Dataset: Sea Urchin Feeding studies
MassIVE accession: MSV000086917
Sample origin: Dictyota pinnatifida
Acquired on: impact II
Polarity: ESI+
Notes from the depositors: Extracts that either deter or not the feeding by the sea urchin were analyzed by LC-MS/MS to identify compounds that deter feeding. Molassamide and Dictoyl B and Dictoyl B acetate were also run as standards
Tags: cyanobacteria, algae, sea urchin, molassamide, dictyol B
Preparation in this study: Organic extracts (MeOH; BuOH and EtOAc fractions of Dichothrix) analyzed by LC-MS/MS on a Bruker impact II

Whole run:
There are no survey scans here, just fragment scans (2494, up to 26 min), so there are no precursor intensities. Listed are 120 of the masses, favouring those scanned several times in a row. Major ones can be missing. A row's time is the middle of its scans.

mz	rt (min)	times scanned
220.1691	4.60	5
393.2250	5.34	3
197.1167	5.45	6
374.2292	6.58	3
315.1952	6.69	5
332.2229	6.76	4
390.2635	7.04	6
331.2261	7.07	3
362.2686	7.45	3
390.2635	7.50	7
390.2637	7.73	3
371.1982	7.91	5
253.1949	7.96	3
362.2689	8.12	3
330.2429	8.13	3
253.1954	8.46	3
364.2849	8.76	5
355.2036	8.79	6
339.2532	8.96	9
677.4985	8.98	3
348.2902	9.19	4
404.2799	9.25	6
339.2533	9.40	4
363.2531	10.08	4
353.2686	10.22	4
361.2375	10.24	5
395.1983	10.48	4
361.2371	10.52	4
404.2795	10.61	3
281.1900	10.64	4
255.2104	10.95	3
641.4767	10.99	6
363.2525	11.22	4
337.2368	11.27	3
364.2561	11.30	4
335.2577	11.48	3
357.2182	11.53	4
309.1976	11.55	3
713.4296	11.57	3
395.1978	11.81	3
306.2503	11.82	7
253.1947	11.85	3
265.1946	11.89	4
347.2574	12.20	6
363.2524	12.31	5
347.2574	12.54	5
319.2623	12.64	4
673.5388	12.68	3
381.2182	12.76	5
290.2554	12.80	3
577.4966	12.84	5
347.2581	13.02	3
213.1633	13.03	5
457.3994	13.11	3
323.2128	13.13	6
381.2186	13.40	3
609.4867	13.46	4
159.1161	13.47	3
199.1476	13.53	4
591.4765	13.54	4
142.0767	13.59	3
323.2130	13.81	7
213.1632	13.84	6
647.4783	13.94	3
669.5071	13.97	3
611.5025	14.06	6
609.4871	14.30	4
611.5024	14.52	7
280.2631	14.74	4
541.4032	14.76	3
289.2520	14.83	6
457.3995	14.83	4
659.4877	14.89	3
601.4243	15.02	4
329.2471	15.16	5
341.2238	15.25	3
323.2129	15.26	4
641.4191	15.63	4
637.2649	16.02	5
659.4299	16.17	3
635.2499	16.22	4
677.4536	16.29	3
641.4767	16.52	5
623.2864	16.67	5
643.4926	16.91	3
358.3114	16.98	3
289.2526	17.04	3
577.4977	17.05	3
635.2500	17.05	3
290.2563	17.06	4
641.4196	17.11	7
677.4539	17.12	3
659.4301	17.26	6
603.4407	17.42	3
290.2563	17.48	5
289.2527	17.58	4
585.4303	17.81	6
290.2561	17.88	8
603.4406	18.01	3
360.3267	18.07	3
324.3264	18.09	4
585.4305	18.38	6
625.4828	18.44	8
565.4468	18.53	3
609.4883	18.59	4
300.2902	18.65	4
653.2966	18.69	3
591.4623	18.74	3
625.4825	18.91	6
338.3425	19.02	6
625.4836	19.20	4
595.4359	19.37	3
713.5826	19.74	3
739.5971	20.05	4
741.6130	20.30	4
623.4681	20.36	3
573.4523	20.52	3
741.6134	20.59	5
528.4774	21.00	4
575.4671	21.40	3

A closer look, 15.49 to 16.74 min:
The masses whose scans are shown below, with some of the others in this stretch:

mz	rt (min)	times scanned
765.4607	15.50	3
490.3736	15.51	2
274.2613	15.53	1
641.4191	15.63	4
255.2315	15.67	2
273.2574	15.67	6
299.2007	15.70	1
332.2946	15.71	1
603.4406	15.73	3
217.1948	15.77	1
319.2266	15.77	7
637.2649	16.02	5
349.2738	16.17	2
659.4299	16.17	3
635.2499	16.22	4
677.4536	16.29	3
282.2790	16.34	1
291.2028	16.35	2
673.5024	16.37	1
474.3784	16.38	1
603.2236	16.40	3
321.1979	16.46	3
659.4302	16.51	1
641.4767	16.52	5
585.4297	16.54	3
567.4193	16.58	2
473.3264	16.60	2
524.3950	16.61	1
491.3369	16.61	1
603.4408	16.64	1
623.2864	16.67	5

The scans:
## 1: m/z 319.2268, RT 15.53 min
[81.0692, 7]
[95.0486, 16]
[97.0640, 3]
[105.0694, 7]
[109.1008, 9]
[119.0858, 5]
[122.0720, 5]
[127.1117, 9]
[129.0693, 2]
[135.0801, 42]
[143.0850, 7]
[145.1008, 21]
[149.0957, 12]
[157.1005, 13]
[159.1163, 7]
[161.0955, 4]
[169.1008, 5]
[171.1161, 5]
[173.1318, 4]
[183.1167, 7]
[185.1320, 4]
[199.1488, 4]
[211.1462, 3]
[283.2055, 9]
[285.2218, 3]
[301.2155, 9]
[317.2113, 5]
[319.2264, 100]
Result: The ion is C20H31O3+. (p = 1.00).
Peak formulas, by exact mass:
- m/z 319.2264 C20H31O3+ precursor
- m/z 301.2155 C20H29O2+ (loss of H2O)
- m/z 283.2055 C20H27O+ (loss of 2 H2O)
- m/z 161.0955 C11H13O+
- m/z 149.0957 C10H13O+
- m/z 135.0801 C9H11O+
- m/z 129.0693 C10H9+
- m/z 122.0720 C8H10O+•
- m/z 119.0858 C9H11+
- m/z 109.1008 C8H13+
- m/z 105.0694 C8H9+
- m/z 97.0640 C6H9O+
- m/z 95.0486 C6H7O+
- m/z 81.0692 C6H9+

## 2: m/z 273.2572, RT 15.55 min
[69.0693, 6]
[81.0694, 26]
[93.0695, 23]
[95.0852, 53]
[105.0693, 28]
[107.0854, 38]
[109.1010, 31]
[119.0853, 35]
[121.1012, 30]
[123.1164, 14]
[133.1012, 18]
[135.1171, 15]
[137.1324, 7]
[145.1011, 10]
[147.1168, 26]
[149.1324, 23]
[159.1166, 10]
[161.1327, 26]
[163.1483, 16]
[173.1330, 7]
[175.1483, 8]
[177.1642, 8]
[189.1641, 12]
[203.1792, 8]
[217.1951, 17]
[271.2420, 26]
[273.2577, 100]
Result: The ion is C20H33+. (p = 1.00).
Peak formulas, by exact mass:
- m/z 273.2577 C20H33+ precursor
- m/z 217.1951 C16H25+ (loss of C4H8)
- m/z 203.1792 C15H23+ (loss of C5H10)
- m/z 189.1641 C14H21+ (loss of C6H12)
- m/z 177.1642 C13H21+ (loss of C7H12)
- m/z 175.1483 C13H19+ (loss of C7H14)
- m/z 163.1483 C12H19+
- m/z 161.1327 C12H17+
- m/z 149.1324 C11H17+
- m/z 137.1324 C10H17+
- m/z 135.1171 C10H15+
- m/z 123.1164 C9H15+
- m/z 119.0853 C9H11+
- m/z 109.1010 C8H13+
- m/z 107.0854 C8H11+
- m/z 105.0693 C8H9+
- m/z 95.0852 C7H11+
- m/z 93.0695 C7H9+
- m/z 81.0694 C6H9+
- m/z 69.0693 C5H9+

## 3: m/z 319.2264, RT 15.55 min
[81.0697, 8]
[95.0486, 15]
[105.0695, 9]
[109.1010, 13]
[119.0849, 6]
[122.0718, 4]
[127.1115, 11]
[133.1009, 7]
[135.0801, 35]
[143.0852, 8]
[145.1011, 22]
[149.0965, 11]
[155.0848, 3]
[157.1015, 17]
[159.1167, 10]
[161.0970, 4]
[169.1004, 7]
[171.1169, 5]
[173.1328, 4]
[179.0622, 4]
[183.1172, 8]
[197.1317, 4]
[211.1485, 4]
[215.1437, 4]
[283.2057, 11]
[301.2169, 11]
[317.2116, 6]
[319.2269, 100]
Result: The ion is C20H31O3+. (p = 1.00).
Peak formulas, by exact mass:
- m/z 319.2269 C20H31O3+ precursor
- m/z 301.2169 C20H29O2+ (loss of H2O)
- m/z 283.2057 C20H27O+ (loss of 2 H2O)
- m/z 155.0848 C12H11+
- m/z 149.0965 C10H13O+
- m/z 135.0801 C9H11O+
- m/z 122.0718 C8H10O+•
- m/z 119.0849 C9H11+
- m/z 109.1010 C8H13+
- m/z 105.0695 C8H9+
- m/z 95.0486 C6H7O+
- m/z 81.0697 C6H9+

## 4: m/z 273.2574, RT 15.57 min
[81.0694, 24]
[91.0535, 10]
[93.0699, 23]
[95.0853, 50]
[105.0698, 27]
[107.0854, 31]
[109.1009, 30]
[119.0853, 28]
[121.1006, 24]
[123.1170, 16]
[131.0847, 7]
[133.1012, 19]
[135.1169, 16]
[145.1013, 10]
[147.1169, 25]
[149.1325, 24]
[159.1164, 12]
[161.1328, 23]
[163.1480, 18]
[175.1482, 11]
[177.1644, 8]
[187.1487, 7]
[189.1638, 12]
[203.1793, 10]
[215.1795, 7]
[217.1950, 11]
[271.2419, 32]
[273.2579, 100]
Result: The ion is C20H33+. (p = 1.00).
Peak formulas, by exact mass:
- m/z 273.2579 C20H33+ precursor
- m/z 217.1950 C16H25+ (loss of C4H8)
- m/z 215.1795 C16H23+ (loss of C4H10)
- m/z 203.1793 C15H23+ (loss of C5H10)
- m/z 189.1638 C14H21+ (loss of C6H12)
- m/z 175.1482 C13H19+ (loss of C7H14)
- m/z 163.1480 C12H19+
- m/z 161.1328 C12H17+
- m/z 149.1325 C11H17+
- m/z 135.1169 C10H15+
- m/z 123.1170 C9H15+
- m/z 119.0853 C9H11+
- m/z 109.1009 C8H13+
- m/z 107.0854 C8H11+
- m/z 105.0698 C8H9+
- m/z 95.0853 C7H11+
- m/z 93.0699 C7H9+
- m/z 91.0535 C7H7+
- m/z 81.0694 C6H9+

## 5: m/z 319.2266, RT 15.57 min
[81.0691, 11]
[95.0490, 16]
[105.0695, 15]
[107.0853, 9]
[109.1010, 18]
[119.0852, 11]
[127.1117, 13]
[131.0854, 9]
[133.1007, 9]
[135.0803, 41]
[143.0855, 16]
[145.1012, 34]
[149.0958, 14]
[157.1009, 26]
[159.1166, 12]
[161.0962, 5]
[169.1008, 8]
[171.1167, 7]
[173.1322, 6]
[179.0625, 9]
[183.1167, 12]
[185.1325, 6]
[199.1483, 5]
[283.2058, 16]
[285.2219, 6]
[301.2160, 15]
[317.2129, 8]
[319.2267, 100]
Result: The ion is C20H31O3+. (p = 1.00).
Peak formulas, by exact mass:
- m/z 319.2267 C20H31O3+ precursor
- m/z 301.2160 C20H29O2+ (loss of H2O)
- m/z 283.2058 C20H27O+ (loss of 2 H2O)
- m/z 161.0962 C11H13O+
- m/z 149.0958 C10H13O+
- m/z 135.0803 C9H11O+
- m/z 119.0852 C9H11+
- m/z 109.1010 C8H13+
- m/z 107.0853 C8H11+
- m/z 105.0695 C8H9+
- m/z 95.0490 C6H7O+
- m/z 81.0691 C6H9+

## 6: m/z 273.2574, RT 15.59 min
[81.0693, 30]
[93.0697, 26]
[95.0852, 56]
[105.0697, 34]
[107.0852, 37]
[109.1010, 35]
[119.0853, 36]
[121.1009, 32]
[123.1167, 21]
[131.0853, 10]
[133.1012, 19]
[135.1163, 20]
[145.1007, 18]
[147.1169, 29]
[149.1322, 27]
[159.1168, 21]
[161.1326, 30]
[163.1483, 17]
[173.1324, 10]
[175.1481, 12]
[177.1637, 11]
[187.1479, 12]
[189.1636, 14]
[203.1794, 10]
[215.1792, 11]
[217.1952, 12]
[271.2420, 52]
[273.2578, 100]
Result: The ion is C20H33+. (p = 1.00).
Peak formulas, by exact mass:
- m/z 273.2578 C20H33+ precursor
- m/z 217.1952 C16H25+ (loss of C4H8)
- m/z 215.1792 C16H23+ (loss of C4H10)
- m/z 203.1794 C15H23+ (loss of C5H10)
- m/z 189.1636 C14H21+ (loss of C6H12)
- m/z 177.1637 C13H21+ (loss of C7H12)
- m/z 175.1481 C13H19+ (loss of C7H14)
- m/z 163.1483 C12H19+
- m/z 161.1326 C12H17+
- m/z 149.1322 C11H17+
- m/z 135.1163 C10H15+
- m/z 123.1167 C9H15+
- m/z 119.0853 C9H11+
- m/z 109.1010 C8H13+
- m/z 107.0852 C8H11+
- m/z 105.0697 C8H9+
- m/z 95.0852 C7H11+
- m/z 93.0697 C7H9+
- m/z 81.0693 C6H9+

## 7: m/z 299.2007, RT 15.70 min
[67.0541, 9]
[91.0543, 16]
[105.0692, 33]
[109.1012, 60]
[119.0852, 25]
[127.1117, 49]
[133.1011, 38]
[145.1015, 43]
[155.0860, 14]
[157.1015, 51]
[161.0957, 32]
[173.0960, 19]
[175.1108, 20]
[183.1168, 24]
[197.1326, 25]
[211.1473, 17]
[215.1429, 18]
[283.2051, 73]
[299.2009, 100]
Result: The ion is C20H27O2+. (p = 1.00).
Peak formulas, by exact mass:
- m/z 299.2009 C20H27O2+ precursor
- m/z 215.1429 C15H19O+ (loss of C5H8O)
- m/z 175.1108 C12H15O+
- m/z 173.0960 C12H13O+
- m/z 161.0957 C11H13O+
- m/z 155.0860 C12H11+
- m/z 119.0852 C9H11+
- m/z 109.1012 C8H13+
- m/z 105.0692 C8H9+
- m/z 91.0543 C7H7+
- m/z 67.0541 C5H7+

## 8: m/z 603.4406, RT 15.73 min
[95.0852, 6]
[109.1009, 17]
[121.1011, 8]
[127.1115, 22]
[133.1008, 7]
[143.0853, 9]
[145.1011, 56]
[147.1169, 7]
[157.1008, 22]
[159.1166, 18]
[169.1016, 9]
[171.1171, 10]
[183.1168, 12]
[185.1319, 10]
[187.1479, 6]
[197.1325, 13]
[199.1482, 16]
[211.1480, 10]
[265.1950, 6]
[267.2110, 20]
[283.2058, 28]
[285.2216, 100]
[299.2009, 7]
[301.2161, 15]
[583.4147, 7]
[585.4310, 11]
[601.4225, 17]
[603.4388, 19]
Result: The ion is C40H59O4+. (p = 0.99). Likely class: Prenol lipids.
Peak formulas, by exact mass:
- m/z 603.4388 C40H59O4+ precursor
- m/z 585.4310 C40H57O3+ (loss of H2O)
- m/z 301.2161 C20H29O2+
- m/z 299.2009 C20H27O2+
- m/z 285.2216 C20H29O+
- m/z 283.2058 C20H27O+
- m/z 267.2110 C20H27+
- m/z 265.1950 C20H25+
- m/z 109.1009 C8H13+
- m/z 95.0852 C7H11+

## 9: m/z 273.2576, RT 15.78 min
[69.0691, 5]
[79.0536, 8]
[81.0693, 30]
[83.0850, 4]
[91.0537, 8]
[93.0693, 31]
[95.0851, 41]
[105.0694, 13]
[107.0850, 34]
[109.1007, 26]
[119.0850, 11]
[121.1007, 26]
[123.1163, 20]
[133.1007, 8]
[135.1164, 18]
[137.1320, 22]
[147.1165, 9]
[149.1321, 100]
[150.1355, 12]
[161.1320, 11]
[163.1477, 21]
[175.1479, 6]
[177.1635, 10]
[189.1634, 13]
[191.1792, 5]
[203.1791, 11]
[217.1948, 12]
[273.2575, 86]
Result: The ion is C20H33+. (p = 1.00).
Peak formulas, by exact mass:
- m/z 273.2575 C20H33+ precursor
- m/z 217.1948 C16H25+ (loss of C4H8)
- m/z 203.1791 C15H23+ (loss of C5H10)
- m/z 191.1792 C14H23+ (loss of C6H10)
- m/z 189.1634 C14H21+ (loss of C6H12)
- m/z 177.1635 C13H21+ (loss of C7H12)
- m/z 175.1479 C13H19+ (loss of C7H14)
- m/z 163.1477 C12H19+
- m/z 161.1320 C12H17+
- m/z 149.1321 C11H17+
- m/z 137.1320 C10H17+
- m/z 135.1164 C10H15+
- m/z 123.1163 C9H15+
- m/z 119.0850 C9H11+
- m/z 109.1007 C8H13+
- m/z 107.0850 C8H11+
- m/z 105.0694 C8H9+
- m/z 95.0851 C7H11+
- m/z 93.0693 C7H9+
- m/z 91.0537 C7H7+
- m/z 83.0850 C6H11+
- m/z 81.0693 C6H9+
- m/z 79.0536 C6H7+
- m/z 69.0691 C5H9+

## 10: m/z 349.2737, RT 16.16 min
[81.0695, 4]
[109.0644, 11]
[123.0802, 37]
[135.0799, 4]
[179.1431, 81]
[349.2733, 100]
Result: C22H37O3+; most likely C22H36O3 as [M+H]+. No structure assigned. (p = 0.94).
Possible structures for C22H36O3 [M+H]+ (probability):
- 12,15-Epoxy-13,14-dimethyleicosa-10,12,14-trienoic acid, CCCCCc1oc(C=CCCCCCCCCC(=O)O)c(C)c1C 0.50
- 10-(4-octylfuran-3-yl)dec-8-enoic acid, CCCCCCCCc1cocc1CC=CCCCCCCC(=O)O 0.04
- not listed 0.46
Peak formulas, by exact mass:
- m/z 349.2733 C22H37O3+ precursor
- m/z 179.1431 C12H19O+
- m/z 135.0799 C9H11O+
- m/z 123.0802 C8H11O+
- m/z 109.0644 C7H9O+
- m/z 81.0695 C6H9+

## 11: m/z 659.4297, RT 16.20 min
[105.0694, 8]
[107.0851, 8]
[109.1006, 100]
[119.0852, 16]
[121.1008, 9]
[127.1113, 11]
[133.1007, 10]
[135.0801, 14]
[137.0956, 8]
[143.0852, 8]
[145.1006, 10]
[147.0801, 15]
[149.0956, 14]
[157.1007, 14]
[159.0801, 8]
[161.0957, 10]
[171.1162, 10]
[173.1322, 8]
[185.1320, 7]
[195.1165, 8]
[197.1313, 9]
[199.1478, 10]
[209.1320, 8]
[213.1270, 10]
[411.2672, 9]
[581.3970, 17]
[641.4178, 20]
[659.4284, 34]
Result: C42H58O6, seen as [M+H]+. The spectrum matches Fucoxanthin, CC(=O)OC1CC(C)(C)C(=C=CC(C)=CC=CC(C)=CC=CC=C(C)C=CC=C(C)C(=O)CC23OC2(C)CC(O)CC3(C)C)C(C)(O)C1 (MSI level 2). Belongs to Lipids and lipid-like molecules > Prenol lipids.
Peak formulas, by exact mass:
- m/z 659.4284 C42H59O6+ precursor
- m/z 411.2672 C30H35O+
- m/z 213.1270 C15H17O+
- m/z 209.1320 C16H17+
- m/z 195.1165 C15H15+
- m/z 161.0957 C11H13O+
- m/z 159.0801 C11H11O+
- m/z 149.0956 C10H13O+
- m/z 147.0801 C10H11O+
- m/z 137.0956 C9H13O+
- m/z 135.0801 C9H11O+
- m/z 119.0852 C9H11+
- m/z 109.1006 C8H13+
- m/z 107.0851 C8H11+
- m/z 105.0694 C8H9+

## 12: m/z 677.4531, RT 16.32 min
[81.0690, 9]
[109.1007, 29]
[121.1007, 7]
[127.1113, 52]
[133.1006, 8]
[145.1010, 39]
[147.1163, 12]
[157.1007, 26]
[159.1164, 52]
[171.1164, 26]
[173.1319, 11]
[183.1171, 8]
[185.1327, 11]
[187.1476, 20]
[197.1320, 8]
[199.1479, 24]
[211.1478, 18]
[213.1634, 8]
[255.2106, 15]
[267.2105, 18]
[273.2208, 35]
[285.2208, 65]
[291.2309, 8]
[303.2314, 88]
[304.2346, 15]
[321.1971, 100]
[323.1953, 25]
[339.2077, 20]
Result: Fragments with one fitting formula: 109.1007 C8H13+, 81.0690 C6H9+.

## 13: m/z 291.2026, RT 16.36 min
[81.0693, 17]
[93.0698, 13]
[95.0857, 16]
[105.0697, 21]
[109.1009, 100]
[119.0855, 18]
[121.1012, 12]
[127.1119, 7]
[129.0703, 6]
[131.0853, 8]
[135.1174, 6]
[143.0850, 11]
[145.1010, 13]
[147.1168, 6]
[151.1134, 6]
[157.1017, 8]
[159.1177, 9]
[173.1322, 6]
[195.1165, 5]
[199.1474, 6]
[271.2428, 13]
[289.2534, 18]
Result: Fragments with one fitting formula: 109.1009 C8H13+, 95.0857 C7H11+, 93.0698 C7H9+, 81.0693 C6H9+.

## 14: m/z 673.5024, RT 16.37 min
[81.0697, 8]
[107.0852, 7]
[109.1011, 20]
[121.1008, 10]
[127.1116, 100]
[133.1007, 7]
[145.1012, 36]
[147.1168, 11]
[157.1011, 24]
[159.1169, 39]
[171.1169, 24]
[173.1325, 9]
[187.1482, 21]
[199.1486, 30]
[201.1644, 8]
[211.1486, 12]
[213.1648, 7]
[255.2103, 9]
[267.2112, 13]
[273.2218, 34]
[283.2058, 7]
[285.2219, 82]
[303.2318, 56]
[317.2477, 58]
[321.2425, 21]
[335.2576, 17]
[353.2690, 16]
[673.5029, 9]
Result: Tentative composition C41H69O7+. (p = 0.59).
Peak formulas, by exact mass:
- m/z 673.5029 C41H69O7+ precursor
- m/z 353.2690 C21H37O4+
- m/z 335.2576 C21H35O3+
- m/z 321.2425 C20H33O3+
- m/z 317.2477 C21H33O2+
- m/z 303.2318 C20H31O2+
- m/z 285.2219 C20H29O+
- m/z 283.2058 C20H27O+
- m/z 273.2218 C19H29O+
- m/z 267.2112 C20H27+
- m/z 255.2103 C19H27+
- m/z 109.1011 C8H13+
- m/z 107.0852 C8H11+
- m/z 81.0697 C6H9+

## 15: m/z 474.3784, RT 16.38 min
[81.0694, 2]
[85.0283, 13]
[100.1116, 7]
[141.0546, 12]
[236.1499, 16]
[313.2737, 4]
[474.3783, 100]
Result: Tentative composition C26H52NO6+. (p = 0.62).
Peak formulas, by exact mass:
- m/z 474.3783 C26H52NO6+ precursor
- m/z 313.2737 C19H37O3+
- m/z 141.0546 C7H9O3+
- m/z 100.1116 C6H14N+
- m/z 85.0283 C4H5O2+
- m/z 81.0694 C6H9+

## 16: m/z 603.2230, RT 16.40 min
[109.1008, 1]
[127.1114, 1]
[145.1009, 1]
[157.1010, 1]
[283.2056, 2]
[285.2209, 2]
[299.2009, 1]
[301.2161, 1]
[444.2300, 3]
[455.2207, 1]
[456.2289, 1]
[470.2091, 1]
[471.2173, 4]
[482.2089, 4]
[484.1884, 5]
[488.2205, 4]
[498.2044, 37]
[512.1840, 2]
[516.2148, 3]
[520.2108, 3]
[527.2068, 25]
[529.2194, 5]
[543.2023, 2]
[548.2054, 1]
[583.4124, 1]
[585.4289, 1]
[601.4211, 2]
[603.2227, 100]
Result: Tentative formulas, best first: C34H35O10+ 0.28.

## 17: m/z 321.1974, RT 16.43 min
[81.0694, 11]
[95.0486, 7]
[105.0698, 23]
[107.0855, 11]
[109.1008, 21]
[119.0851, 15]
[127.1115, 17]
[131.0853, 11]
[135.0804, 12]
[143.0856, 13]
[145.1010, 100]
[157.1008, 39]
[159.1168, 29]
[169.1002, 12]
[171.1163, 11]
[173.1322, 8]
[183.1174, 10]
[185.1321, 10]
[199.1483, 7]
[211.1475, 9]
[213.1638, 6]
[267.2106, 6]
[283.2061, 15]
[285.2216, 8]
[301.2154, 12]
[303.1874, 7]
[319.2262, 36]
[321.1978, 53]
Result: Fragments with one fitting formula: 135.0804 C9H11O+, 119.0851 C9H11+, 109.1008 C8H13+, 107.0855 C8H11+, 105.0698 C8H9+, 81.0694 C6H9+.

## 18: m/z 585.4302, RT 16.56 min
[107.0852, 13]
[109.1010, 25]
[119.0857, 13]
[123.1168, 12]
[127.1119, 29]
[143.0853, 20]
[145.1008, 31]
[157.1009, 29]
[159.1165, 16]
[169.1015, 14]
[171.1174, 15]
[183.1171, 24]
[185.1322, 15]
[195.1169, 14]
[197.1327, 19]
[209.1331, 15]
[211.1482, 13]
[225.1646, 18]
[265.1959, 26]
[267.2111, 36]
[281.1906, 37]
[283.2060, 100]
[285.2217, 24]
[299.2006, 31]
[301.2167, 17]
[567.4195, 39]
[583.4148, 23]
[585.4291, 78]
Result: C40H57O3+; most likely C40H56O3 as [M+H]+. No structure assigned. (p = 0.74). Likely class: Prenol lipids.
Possible structures for C40H56O3 [M+H]+ (probability):
- capsanthin, CC(C=CC=C(C)C=CC(=O)C1(C)CC(O)CC1(C)C)=CC=CC=C(C)C=CC=C(C)C=CC1=C(C)CC(O)CC1(C)C 0.15
- Lutein 5,6-epoxide, CC(C=CC=C(C)C=CC1C(C)=CC(O)CC1(C)C)=CC=CC=C(C)C=CC=C(C)C=CC12OC1(C)CC(O)CC2(C)C 0.14
- Flavoxanthin, CC(C=CC=C(C)C=CC1C(C)=CC(O)CC1(C)C)=CC=CC=C(C)C=CC=C(C)C1C=C2C(C)(C)CC(O)CC2(C)O1 0.04
- not listed 0.67
Peak formulas, by exact mass:
- m/z 585.4291 C40H57O3+ precursor
- m/z 567.4195 C40H55O2+ (loss of H2O)
- m/z 301.2167 C20H29O2+
- m/z 299.2006 C20H27O2+
- m/z 285.2217 C20H29O+
- m/z 283.2060 C20H27O+
- m/z 281.1906 C20H25O+
- m/z 267.2111 C20H27+
- m/z 195.1169 C15H15+
- m/z 123.1168 C9H15+
- m/z 119.0857 C9H11+
- m/z 109.1010 C8H13+
- m/z 107.0852 C8H11+

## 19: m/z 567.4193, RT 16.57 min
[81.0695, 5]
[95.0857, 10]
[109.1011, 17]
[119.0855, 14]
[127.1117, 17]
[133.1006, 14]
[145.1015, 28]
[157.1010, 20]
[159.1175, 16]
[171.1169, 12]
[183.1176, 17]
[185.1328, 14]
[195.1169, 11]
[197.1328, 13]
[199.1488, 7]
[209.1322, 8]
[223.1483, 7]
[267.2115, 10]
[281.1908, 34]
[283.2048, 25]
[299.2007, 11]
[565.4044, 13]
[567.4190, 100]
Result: Comes out with scan 18, and together they fit one molecule, C40H56O3, as [M+H]+ there and [M+H-H2O]+ here. That would make the ion C40H55O2+.
Peak formulas, by exact mass:
- m/z 567.4190 C40H55O2+ precursor
- m/z 299.2007 C20H27O2+
- m/z 283.2048 C20H27O+
- m/z 223.1483 C17H19+
- m/z 209.1322 C16H17+
- m/z 195.1169 C15H15+
- m/z 119.0855 C9H11+
- m/z 109.1011 C8H13+
- m/z 95.0857 C7H11+
- m/z 81.0695 C6H9+

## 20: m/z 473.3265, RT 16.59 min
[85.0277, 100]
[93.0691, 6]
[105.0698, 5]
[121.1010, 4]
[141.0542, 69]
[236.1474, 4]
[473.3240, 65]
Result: Tentative composition C29H45O5+. (p = 0.54).
Possible structures for C29H44O5 [M+H]+ (probability):
- C=C(CO)C(=O)OCCC(CCOC(O)C(=C)C)C1CCC(c2ccc(CCCC)cc2)CC1 0.08
- C=C(CO)C(=O)OCC(CCC)(COC(C)=O)C1CCC(c2ccc(CCCCC)cc2)CC1 0.06
- C=C(CO)C(=O)OCC(COC(=O)C(C)C)Cc1ccc(C2CCC(CCCCC)CC2)cc1 0.03
- CCCCCCCCCCCCCC=C1C(=O)OCC1(COCc1ccccc1)COC(C)=O 0.03
- not listed 0.80
Peak formulas, by exact mass:
- m/z 473.3240 C29H45O5+ precursor
- m/z 141.0542 C7H9O3+
- m/z 105.0698 C8H9+
- m/z 93.0691 C7H9+
- m/z 85.0277 C4H5O2+

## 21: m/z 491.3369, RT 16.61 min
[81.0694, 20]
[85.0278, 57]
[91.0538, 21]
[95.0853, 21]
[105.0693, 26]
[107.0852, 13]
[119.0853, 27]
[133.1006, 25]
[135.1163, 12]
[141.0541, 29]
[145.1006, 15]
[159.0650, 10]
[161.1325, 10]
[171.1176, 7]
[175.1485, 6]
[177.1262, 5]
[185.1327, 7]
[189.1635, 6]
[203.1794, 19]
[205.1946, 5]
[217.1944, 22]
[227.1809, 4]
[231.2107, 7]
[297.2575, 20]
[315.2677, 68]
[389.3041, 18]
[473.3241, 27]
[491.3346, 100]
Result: Tentative composition C29H47O6+. (p = 0.80).
Peak formulas, by exact mass:
- m/z 491.3346 C29H47O6+ precursor
- m/z 473.3241 C29H45O5+ (loss of H2O)
- m/z 389.3041 C25H41O3+
- m/z 315.2677 C22H35O+
- m/z 297.2575 C22H33+
- m/z 231.2107 C17H27+
- m/z 217.1944 C16H25+
- m/z 205.1946 C15H25+
- m/z 203.1794 C15H23+
- m/z 189.1635 C14H21+
- m/z 177.1262 C12H17O+
- m/z 175.1485 C13H19+
- m/z 161.1325 C12H17+
- m/z 159.0650 C7H11O4+
- m/z 141.0541 C7H9O3+
- m/z 135.1163 C10H15+
- m/z 119.0853 C9H11+
- m/z 107.0852 C8H11+
- m/z 105.0693 C8H9+
- m/z 95.0853 C7H11+
- m/z 91.0538 C7H7+
- m/z 85.0278 C4H5O2+
- m/z 81.0694 C6H9+

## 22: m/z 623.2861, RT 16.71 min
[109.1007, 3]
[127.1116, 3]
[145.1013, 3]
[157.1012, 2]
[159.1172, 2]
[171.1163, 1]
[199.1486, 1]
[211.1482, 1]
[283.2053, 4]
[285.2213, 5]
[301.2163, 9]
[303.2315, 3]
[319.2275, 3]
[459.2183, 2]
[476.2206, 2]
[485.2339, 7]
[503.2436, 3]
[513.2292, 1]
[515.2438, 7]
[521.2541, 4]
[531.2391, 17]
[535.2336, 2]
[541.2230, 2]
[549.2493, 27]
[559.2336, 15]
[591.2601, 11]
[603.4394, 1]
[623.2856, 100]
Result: C36H39N4O6+; most likely C36H38N4O6 as [M+H]+. No structure assigned. (p = 0.97). Likely class: Tetrapyrroles and derivatives.
Peak formulas, by exact mass:
- m/z 623.2856 C36H39N4O6+ precursor
- m/z 591.2601 C35H35N4O5+ (loss of CH4O)
- m/z 559.2336 C34H31N4O4+
- m/z 549.2493 C33H33N4O4+ (loss of C3H6O2)
- m/z 541.2230 C34H29N4O3+
- m/z 535.2336 C32H31N4O4+ (loss of C4H8O2)
- m/z 521.2541 C32H33N4O3+
- m/z 476.2206 C32H30NO3+
- m/z 319.2275 C20H31O3+
- m/z 303.2315 C20H31O2+
- m/z 301.2163 C20H29O2+
- m/z 285.2213 C20H29O+
- m/z 283.2053 C20H27O+
- m/z 109.1007 C8H13+

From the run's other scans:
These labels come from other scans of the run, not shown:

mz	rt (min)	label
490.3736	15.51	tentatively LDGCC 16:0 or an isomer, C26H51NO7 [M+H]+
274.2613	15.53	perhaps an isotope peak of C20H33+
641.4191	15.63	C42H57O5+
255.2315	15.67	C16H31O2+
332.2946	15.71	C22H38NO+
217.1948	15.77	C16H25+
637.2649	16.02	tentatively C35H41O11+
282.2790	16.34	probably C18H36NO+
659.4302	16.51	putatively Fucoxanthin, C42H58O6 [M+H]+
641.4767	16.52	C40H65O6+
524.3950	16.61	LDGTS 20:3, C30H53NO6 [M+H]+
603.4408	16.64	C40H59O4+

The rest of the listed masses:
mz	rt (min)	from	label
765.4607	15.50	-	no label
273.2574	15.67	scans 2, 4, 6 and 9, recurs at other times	C20H33+ (perhaps background, or a peak's tail)
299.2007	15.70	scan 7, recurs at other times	C20H27O2+ (perhaps background, or a peak's tail)
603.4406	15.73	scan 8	C40H59O4+
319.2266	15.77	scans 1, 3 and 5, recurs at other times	C20H31O3+ (perhaps background, or a peak's tail)
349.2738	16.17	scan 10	probably C22H36O3 [M+H]+
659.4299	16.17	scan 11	putatively Fucoxanthin, C42H58O6 [M+H]+
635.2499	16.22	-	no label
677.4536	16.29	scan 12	no label
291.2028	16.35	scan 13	no label
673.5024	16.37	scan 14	tentatively C41H69O7+
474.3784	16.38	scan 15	tentatively C26H52NO6+
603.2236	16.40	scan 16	no label
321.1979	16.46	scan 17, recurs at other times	no label (perhaps background, or a peak's tail)
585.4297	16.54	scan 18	probably C40H56O3 [M+H]+
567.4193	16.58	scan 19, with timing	probably [M+H-H2O]+ of the molecule that gives 585.4297 (C40H56O3)
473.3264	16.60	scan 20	tentatively C29H45O5+
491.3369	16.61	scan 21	tentatively C29H47O6+
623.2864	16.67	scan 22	probably C36H38N4O6 [M+H]+

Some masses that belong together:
- At 16.54 min, 2 masses probably come from one molecule, C40H56O3: 585.4297 [M+H]+ and 567.4193 [M+H-H2O]+.